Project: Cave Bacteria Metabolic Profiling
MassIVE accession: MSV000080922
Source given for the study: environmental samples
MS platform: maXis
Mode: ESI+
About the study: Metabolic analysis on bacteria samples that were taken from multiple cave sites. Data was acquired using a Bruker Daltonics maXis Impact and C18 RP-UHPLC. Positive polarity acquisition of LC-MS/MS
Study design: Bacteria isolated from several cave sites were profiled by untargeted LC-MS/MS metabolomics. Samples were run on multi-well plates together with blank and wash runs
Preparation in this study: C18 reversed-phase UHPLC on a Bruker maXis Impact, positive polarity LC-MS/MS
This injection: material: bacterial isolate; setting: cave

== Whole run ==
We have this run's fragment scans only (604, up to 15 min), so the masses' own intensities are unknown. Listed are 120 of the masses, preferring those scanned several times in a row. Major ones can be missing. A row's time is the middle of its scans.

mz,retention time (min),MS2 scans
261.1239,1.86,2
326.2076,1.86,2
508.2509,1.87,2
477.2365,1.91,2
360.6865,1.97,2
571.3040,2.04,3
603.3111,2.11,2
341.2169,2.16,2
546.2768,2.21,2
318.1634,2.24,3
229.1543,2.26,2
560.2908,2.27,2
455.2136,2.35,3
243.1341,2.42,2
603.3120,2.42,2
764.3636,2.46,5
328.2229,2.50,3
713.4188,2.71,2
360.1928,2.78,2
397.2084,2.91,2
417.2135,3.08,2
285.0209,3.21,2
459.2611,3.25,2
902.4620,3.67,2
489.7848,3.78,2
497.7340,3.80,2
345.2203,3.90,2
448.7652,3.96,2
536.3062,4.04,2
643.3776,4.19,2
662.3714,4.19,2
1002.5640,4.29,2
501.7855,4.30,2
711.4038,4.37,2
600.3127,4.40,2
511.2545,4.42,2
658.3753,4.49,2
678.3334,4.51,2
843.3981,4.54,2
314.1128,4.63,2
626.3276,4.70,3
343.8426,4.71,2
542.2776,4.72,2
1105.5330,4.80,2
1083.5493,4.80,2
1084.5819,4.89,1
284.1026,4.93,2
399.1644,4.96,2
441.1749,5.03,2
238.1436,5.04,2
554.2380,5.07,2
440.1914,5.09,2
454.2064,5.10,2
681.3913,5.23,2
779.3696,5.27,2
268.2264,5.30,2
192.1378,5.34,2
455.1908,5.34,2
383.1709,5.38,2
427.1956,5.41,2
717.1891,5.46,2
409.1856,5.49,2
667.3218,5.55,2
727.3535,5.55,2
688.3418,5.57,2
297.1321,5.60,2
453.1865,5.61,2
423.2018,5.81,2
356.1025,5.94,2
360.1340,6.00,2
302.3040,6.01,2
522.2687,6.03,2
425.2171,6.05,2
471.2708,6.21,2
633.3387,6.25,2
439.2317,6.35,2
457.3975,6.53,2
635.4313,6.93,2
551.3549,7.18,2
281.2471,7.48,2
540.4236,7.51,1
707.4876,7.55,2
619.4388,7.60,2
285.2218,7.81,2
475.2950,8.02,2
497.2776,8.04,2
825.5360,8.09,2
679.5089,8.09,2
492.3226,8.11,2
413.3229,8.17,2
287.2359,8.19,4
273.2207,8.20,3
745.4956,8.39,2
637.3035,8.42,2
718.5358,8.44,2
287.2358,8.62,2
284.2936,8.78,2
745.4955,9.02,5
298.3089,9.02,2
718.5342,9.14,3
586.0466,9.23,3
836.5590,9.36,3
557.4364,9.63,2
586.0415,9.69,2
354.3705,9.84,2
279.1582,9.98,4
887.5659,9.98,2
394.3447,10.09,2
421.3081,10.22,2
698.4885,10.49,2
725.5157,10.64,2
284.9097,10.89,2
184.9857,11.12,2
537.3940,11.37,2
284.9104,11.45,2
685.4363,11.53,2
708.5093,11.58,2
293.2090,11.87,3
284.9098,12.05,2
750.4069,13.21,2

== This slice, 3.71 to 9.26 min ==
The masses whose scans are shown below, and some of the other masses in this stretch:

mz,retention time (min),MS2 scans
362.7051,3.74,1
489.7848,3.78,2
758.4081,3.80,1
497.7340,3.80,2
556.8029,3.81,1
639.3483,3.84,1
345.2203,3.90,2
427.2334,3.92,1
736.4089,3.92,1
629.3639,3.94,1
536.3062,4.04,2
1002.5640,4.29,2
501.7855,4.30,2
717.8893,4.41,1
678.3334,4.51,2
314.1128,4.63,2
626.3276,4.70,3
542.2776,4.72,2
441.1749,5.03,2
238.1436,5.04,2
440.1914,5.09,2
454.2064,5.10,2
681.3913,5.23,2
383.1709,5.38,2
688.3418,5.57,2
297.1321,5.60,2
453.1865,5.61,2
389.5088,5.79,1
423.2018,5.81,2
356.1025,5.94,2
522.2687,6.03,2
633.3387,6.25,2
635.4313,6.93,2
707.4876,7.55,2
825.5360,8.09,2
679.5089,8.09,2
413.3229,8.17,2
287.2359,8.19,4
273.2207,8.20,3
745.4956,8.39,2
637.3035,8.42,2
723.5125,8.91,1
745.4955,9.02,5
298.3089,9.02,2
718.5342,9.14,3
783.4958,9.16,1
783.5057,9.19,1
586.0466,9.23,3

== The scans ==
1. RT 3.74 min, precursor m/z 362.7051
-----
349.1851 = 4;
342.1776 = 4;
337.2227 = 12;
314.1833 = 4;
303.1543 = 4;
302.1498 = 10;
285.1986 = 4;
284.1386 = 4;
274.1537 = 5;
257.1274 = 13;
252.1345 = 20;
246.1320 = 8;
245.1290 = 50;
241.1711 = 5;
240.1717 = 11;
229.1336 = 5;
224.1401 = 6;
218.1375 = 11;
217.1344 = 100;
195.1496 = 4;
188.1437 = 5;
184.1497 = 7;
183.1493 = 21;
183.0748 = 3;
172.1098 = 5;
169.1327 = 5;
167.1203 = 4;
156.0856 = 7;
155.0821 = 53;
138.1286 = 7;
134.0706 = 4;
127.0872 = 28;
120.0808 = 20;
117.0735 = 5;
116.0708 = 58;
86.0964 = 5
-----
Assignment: Fragments with one fitting formula: 138.1286 C9H16N+, 116.0708 C5H10NO2+, 86.0964 C5H12N+.

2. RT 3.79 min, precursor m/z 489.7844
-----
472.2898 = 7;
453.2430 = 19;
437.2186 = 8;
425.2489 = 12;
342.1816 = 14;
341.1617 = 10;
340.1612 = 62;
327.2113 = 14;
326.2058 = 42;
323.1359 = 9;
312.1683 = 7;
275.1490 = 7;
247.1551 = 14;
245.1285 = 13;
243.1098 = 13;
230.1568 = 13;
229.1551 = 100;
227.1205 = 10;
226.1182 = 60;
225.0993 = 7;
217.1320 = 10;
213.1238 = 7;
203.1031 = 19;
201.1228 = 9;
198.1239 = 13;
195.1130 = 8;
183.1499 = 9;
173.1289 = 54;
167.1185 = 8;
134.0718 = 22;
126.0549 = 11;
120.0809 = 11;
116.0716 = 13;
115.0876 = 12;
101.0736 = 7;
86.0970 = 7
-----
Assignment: Fragments with one fitting formula: 116.0716 C5H10NO2+, 115.0876 C5H11N2O+, 86.0970 C5H12N+.

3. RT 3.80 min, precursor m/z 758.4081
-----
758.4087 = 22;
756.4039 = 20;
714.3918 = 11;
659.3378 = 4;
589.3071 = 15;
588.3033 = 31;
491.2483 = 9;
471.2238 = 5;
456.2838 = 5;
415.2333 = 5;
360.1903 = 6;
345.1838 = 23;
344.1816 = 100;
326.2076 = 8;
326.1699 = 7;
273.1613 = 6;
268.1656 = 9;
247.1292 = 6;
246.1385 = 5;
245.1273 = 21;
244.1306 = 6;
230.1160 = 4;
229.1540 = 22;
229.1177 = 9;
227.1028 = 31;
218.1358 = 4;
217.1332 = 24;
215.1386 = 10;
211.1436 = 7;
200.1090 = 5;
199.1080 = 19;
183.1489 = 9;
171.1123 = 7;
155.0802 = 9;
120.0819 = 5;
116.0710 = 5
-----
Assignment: C37H56N7O10+; most likely C37H55N7O10 as [M+H]+. No structure assigned. (p = 0.84). Class: Carboxylic acids and derivatives.
Assigned peaks:
  m/z 116.0710 C5H10NO2+
  m/z 120.0819 C8H10N+
  m/z 171.1123 C8H15N2O2+
  m/z 183.1489 C10H19N2O+
  m/z 199.1080 C9H15N2O3+
  m/z 211.1436 C11H19N2O2+
  m/z 215.1386 C10H19N2O3+
  m/z 217.1332 C13H17N2O+
  m/z 229.1540 C11H21N2O3+
  m/z 268.1656 C13H22N3O3+
  m/z 659.3378 C32H47N6O9+ loss of C5H9NO
Ranked candidates for C37H55N7O10 [M+H]+:
  0.22 CC(NC(=O)C(N)C(C)C)C(=O)N1CCCC1C(=O)NC(Cc1ccccc1)C(=O)N1CCCC1C(=O)NC(CCC(=O)O)C(=O)NC(C(=O)O)C(C)C (in silico)
  0.78 not listed

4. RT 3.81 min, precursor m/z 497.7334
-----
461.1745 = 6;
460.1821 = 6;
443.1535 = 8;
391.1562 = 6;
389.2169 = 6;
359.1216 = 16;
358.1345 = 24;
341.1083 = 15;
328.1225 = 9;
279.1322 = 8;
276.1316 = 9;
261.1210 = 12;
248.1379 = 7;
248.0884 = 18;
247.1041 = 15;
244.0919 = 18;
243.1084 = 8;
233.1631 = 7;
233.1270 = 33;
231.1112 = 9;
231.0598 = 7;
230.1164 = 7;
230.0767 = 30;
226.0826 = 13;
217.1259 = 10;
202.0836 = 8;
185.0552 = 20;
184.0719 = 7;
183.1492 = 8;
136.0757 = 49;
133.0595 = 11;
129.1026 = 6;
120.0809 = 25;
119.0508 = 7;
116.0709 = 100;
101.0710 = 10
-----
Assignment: Fragments with one fitting formula: 116.0709 C5H10NO2+, 101.0710 C4H9N2O+.

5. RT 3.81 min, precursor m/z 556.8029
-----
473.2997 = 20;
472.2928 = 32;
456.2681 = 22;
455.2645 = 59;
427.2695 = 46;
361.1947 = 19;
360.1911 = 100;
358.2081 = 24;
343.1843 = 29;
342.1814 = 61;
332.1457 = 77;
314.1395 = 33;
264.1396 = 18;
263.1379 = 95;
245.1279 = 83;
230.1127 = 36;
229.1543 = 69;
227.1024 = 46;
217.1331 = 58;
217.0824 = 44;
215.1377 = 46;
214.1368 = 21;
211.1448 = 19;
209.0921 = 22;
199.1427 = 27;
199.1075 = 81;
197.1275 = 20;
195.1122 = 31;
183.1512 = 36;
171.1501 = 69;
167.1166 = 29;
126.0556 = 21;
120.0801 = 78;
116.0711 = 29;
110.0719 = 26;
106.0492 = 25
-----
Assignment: Fragments with one fitting formula: 116.0711 C5H10NO2+, 106.0492 C3H8NO3+.

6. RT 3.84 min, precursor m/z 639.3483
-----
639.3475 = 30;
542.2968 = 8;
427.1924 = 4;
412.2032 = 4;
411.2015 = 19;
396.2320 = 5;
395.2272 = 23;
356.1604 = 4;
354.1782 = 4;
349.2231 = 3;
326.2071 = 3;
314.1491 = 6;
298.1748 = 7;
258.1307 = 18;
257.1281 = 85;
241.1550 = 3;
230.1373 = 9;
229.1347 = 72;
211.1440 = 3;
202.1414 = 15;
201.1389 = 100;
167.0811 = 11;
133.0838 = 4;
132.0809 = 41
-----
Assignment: C33H47N6O7+; most likely C33H46N6O7 as [M+H]+. No structure assigned. (p = 0.80).
Assigned peaks:
  m/z 132.0809 C9H10N+
  m/z 167.0811 C8H11N2O2+
  m/z 201.1389 C13H17N2+
  m/z 229.1347 C14H17N2O+
  m/z 257.1281 C15H17N2O2+
  m/z 542.2968 C28H40N5O6+ loss of C5H7NO
  m/z 639.3475 precursor

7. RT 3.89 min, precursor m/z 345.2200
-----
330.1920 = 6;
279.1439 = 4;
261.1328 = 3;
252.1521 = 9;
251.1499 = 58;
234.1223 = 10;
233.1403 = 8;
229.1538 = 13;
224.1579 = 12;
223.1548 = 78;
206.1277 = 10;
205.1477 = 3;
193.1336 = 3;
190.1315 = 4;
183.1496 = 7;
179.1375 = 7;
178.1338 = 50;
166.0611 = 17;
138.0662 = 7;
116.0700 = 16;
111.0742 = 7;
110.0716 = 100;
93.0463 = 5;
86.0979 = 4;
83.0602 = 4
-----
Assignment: Reads as magnesium adduct ion (MgC13H34N2O5Na+). (p = 0.51)

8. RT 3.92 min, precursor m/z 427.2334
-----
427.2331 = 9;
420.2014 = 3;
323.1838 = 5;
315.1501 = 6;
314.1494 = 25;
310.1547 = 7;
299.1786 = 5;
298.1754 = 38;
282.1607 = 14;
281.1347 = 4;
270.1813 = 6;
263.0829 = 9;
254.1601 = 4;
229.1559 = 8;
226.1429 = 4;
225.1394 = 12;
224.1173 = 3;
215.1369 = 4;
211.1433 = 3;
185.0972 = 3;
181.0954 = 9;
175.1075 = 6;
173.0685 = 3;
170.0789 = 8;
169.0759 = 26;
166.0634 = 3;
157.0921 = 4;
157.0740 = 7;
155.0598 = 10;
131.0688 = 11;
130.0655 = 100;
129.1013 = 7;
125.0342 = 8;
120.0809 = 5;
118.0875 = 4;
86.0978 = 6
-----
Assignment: Fragments with one fitting formula: 86.0978 C5H12N+. Candidate ion formulas, none certain: C23H31N4O4+ 0.17.

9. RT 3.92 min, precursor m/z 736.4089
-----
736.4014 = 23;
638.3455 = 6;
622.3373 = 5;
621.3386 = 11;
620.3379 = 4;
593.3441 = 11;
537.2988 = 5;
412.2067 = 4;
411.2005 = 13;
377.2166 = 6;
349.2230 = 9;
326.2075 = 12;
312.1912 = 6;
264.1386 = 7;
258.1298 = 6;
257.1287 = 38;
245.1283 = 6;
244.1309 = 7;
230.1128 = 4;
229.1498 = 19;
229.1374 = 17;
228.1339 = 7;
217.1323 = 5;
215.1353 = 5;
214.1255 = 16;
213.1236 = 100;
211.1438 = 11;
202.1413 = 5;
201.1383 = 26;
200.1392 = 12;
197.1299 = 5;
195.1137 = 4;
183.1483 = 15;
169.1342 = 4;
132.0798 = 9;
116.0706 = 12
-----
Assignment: C38H54N7O8+; most likely C38H53N7O8 as [M+H]+. No structure assigned. This scan alone may not settle the call. (p = 0.77).
Assigned peaks:
  m/z 116.0706 C5H10NO2+
  m/z 132.0798 C9H10N+
  m/z 169.1342 C9H17N2O+
  m/z 183.1483 C10H19N2O+
  m/z 195.1137 C10H15N2O2+
  m/z 197.1299 C10H17N2O2+
  m/z 200.1392 C9H18N3O2+
  m/z 201.1383 C13H17N2+
  m/z 211.1438 C11H19N2O2+
  m/z 213.1236 C10H17N2O3+
  m/z 228.1339 C10H18N3O3+
  m/z 245.1283 C14H17N2O2+
  m/z 257.1287 C15H17N2O2+
  m/z 736.4014 precursor

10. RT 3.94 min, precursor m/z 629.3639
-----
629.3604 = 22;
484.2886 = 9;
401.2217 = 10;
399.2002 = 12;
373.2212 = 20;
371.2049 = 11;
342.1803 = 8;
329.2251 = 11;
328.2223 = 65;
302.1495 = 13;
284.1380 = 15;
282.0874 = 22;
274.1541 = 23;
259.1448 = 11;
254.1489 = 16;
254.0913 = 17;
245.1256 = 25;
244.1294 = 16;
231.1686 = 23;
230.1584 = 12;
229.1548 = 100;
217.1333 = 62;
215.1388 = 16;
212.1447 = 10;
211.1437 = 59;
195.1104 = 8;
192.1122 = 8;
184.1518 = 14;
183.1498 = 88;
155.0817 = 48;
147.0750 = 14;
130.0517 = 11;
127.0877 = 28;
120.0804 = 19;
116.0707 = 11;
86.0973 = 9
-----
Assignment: Tentatively CCC(C)C(NC(=O)C1CCCN1C(=O)C(Cc1ccccc1)NC(=O)C1CCCN1C(=O)CN)C(=O)NC(C(=O)O)C(C)C or a related isomer (C32H48N6O7, [M+H]+). (p = 0.51). Class: Polypeptides.
Assigned peaks:
  m/z 86.0973 C5H12N+
  m/z 116.0707 C5H10NO2+
  m/z 120.0804 C8H10N+
  m/z 127.0877 C6H11N2O+
  m/z 130.0517 C5H8NO3+
  m/z 155.0817 C7H11N2O2+
  m/z 183.1498 C10H19N2O+
  m/z 192.1122 C10H14N3O+
  m/z 211.1437 C11H19N2O2+
  m/z 215.1388 C10H19N2O3+
  m/z 217.1333 C13H17N2O+
  m/z 229.1548 C11H21N2O3+
  m/z 231.1686 C11H23N2O3+
  m/z 244.1294 C10H18N3O4+
  m/z 245.1256 C9H17N4O4+
  m/z 259.1448 C15H19N2O2+
  m/z 282.0874 C15H12N3O3+
  m/z 401.2217 C21H29N4O4+
  m/z 484.2886 C26H38N5O4+
  m/z 629.3604 precursor
Ranked candidates for C32H48N6O7 [M+H]+:
  0.33 CCC(C)C(NC(=O)C1CCCN1C(=O)C(Cc1ccccc1)NC(=O)C1CCCN1C(=O)CN)C(=O)NC(C(=O)O)C(C)C
  0.04 CC(C)CC(NC(=O)C1CCCN1C(=O)C(Cc1ccccc1)NC(=O)C1CCCN1C(=O)CN)C(=O)NC(C(=O)O)C(C)C (in silico)
  0.63 not listed

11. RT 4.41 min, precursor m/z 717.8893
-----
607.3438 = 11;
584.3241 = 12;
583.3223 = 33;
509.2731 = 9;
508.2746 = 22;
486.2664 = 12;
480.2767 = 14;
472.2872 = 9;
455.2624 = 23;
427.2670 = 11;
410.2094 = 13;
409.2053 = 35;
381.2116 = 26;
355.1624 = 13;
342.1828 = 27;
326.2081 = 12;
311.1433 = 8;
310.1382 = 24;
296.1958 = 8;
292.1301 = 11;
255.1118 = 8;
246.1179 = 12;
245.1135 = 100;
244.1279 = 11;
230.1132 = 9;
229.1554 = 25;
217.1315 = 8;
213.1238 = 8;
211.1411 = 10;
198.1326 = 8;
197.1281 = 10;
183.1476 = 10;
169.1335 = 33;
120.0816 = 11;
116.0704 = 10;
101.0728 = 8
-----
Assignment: Fragments with one fitting formula: 116.0704 C5H10NO2+, 101.0728 C4H9N2O+.

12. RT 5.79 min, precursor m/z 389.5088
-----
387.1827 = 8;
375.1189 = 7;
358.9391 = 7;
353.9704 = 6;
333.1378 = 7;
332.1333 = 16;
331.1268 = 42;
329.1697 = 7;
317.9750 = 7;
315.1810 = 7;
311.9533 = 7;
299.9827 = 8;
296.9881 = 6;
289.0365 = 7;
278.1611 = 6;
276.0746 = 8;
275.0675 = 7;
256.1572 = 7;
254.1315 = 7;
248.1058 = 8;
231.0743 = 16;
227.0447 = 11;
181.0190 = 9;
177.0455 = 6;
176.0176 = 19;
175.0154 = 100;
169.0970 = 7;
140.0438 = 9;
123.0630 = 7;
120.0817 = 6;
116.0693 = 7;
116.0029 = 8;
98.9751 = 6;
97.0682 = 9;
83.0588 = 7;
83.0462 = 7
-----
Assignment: Fragments with one fitting formula: 140.0438 C5H6N3O2+, 116.0693 C5H10NO2+.

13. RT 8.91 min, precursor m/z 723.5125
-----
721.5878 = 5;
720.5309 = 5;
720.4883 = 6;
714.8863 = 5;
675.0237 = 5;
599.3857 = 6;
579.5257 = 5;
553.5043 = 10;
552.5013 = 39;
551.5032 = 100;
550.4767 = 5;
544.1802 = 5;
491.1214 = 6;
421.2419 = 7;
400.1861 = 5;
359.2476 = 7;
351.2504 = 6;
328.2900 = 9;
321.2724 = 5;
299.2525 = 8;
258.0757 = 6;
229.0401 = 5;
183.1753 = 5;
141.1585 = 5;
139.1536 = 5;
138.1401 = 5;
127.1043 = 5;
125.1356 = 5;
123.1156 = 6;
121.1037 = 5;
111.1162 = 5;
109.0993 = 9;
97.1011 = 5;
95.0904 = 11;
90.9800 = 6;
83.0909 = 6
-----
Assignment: C38H76O10P+; most likely C38H75O10P as [M+H]+. No structure assigned. (p = 0.75). Class: Glycerophospholipids.
Assigned peaks:
  m/z 97.1011 C7H13+
  m/z 111.1162 C8H15+
  m/z 123.1156 C9H15+
  m/z 183.1753 C12H23O+
  m/z 351.2504 C21H35O4+
  m/z 551.5032 C35H67O4+
  m/z 599.3857 C29H60O10P+

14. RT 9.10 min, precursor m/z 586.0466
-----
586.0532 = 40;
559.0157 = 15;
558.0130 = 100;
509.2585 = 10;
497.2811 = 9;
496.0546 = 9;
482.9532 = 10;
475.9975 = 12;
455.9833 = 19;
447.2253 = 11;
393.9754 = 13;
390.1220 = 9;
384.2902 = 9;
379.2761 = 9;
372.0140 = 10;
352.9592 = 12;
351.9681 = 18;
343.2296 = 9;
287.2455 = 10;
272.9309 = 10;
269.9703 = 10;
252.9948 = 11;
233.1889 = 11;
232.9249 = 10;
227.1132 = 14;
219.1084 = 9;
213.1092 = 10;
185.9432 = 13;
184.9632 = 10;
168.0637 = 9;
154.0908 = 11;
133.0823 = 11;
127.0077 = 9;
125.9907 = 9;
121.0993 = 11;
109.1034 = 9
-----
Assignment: Neutral losses: C2H4 to 558.0130. Candidate ion formulas, none certain: C15H23N3NaO16P2+ 0.13.

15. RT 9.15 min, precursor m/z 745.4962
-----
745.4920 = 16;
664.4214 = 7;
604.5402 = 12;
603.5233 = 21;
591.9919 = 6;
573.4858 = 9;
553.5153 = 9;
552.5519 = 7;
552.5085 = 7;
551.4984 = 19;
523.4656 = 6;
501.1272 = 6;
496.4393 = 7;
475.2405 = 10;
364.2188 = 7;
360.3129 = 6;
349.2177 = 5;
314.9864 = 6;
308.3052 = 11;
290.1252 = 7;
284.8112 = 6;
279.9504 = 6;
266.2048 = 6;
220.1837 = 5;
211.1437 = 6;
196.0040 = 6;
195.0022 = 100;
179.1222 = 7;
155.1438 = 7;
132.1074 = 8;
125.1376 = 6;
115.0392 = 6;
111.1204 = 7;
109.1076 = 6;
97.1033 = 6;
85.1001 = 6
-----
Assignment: Tentative composition C38H75NaO10P+.
Assigned peaks:
  m/z 85.1001 C6H13+
  m/z 115.0392 C5H7O3+
  m/z 155.1438 C10H19O+
  m/z 195.0022 C3H9NaO6P+
  m/z 475.2405 C21H41NaO8P+
  m/z 745.4920 precursor

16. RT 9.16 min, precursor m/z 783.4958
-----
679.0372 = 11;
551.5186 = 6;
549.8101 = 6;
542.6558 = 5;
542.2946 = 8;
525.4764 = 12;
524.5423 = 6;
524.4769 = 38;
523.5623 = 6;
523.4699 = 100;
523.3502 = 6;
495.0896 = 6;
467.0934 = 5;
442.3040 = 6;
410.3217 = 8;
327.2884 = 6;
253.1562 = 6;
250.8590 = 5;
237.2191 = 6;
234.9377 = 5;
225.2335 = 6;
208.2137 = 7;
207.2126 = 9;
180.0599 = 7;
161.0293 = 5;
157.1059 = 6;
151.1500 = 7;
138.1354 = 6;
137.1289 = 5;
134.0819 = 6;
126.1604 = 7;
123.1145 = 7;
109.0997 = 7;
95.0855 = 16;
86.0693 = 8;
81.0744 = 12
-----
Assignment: Tentatively the lipid PI 30:0 (C39H75O13P, [M+H]+). (p = 0.58).
Assigned peaks:
  m/z 95.0855 C7H11+
  m/z 109.0997 C8H13+
  m/z 151.1500 C11H19+
  m/z 207.2126 C15H27+
  m/z 237.2191 C16H29O+
  m/z 327.2884 C20H39O3+
  m/z 523.3502 C26H51O10+

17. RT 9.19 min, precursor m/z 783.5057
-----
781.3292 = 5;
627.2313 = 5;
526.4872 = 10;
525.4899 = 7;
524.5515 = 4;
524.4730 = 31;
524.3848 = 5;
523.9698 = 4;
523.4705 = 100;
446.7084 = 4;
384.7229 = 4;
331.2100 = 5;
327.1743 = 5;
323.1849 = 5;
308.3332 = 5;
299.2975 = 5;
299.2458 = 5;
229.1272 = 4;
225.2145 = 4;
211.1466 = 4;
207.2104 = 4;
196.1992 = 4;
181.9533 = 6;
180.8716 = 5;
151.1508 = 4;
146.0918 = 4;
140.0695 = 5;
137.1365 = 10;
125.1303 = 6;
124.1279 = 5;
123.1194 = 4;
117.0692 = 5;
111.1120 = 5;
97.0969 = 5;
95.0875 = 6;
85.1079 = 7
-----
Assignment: Tentative composition C39H76O13P+. (p = 0.58).
Assigned peaks:
  m/z 95.0875 C7H11+
  m/z 117.0692 C9H9+
  m/z 207.2104 C15H27+
  m/z 299.2975 C19H39O2+
  m/z 323.1849 C18H27O5+
  m/z 331.2100 C17H31O6+
  m/z 525.4899 C33H65O4+

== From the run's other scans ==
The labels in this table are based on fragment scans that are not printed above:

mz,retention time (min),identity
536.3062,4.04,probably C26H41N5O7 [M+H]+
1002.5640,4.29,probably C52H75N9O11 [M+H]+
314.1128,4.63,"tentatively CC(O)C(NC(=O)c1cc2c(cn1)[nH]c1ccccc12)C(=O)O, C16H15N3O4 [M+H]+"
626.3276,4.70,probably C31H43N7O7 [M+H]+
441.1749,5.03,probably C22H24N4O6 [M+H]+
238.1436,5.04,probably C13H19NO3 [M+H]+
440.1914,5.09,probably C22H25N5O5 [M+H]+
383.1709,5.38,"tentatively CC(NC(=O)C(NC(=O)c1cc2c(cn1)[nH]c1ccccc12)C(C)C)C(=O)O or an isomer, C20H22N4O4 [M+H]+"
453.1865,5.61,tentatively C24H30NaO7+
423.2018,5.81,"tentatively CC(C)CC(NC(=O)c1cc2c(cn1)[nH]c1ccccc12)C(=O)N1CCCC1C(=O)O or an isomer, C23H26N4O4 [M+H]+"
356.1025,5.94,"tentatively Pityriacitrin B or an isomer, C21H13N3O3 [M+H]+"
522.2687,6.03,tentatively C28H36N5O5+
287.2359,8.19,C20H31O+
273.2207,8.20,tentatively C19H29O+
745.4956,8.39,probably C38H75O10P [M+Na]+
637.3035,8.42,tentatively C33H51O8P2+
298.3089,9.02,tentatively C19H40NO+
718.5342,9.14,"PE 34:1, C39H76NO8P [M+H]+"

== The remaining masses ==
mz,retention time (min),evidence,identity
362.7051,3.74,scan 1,unassigned
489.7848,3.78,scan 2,unassigned
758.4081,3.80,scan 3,probably C37H55N7O10 [M+H]+
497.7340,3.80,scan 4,unassigned
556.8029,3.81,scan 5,unassigned
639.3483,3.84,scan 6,probably C33H46N6O7 [M+H]+
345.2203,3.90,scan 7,probably a magnesium adduct ion
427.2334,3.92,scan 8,unassigned
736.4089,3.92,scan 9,probably C38H53N7O8 [M+H]+
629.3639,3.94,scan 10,"tentatively CCC(C)C(NC(=O)C1CCCN1C(=O)C(Cc1ccccc1)NC(=O)C1CCCN1C(=O)CN)C(=O)NC(C(=O)O)C(C)C or an isomer, C32H48N6O7 [M+H]+"
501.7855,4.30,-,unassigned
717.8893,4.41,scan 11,unassigned
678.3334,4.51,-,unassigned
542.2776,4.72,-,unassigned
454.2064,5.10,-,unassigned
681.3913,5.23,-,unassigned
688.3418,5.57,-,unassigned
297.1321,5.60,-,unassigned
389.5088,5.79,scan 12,unassigned
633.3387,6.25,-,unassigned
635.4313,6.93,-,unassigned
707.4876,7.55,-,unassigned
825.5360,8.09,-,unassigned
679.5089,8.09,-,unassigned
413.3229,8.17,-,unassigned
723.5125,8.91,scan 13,probably C38H75O10P [M+H]+
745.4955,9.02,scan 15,tentatively C38H75NaO10P+
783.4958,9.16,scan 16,"tentatively PI 30:0, C39H75O13P [M+H]+"
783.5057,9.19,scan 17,tentatively C39H76O13P+
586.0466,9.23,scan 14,unassigned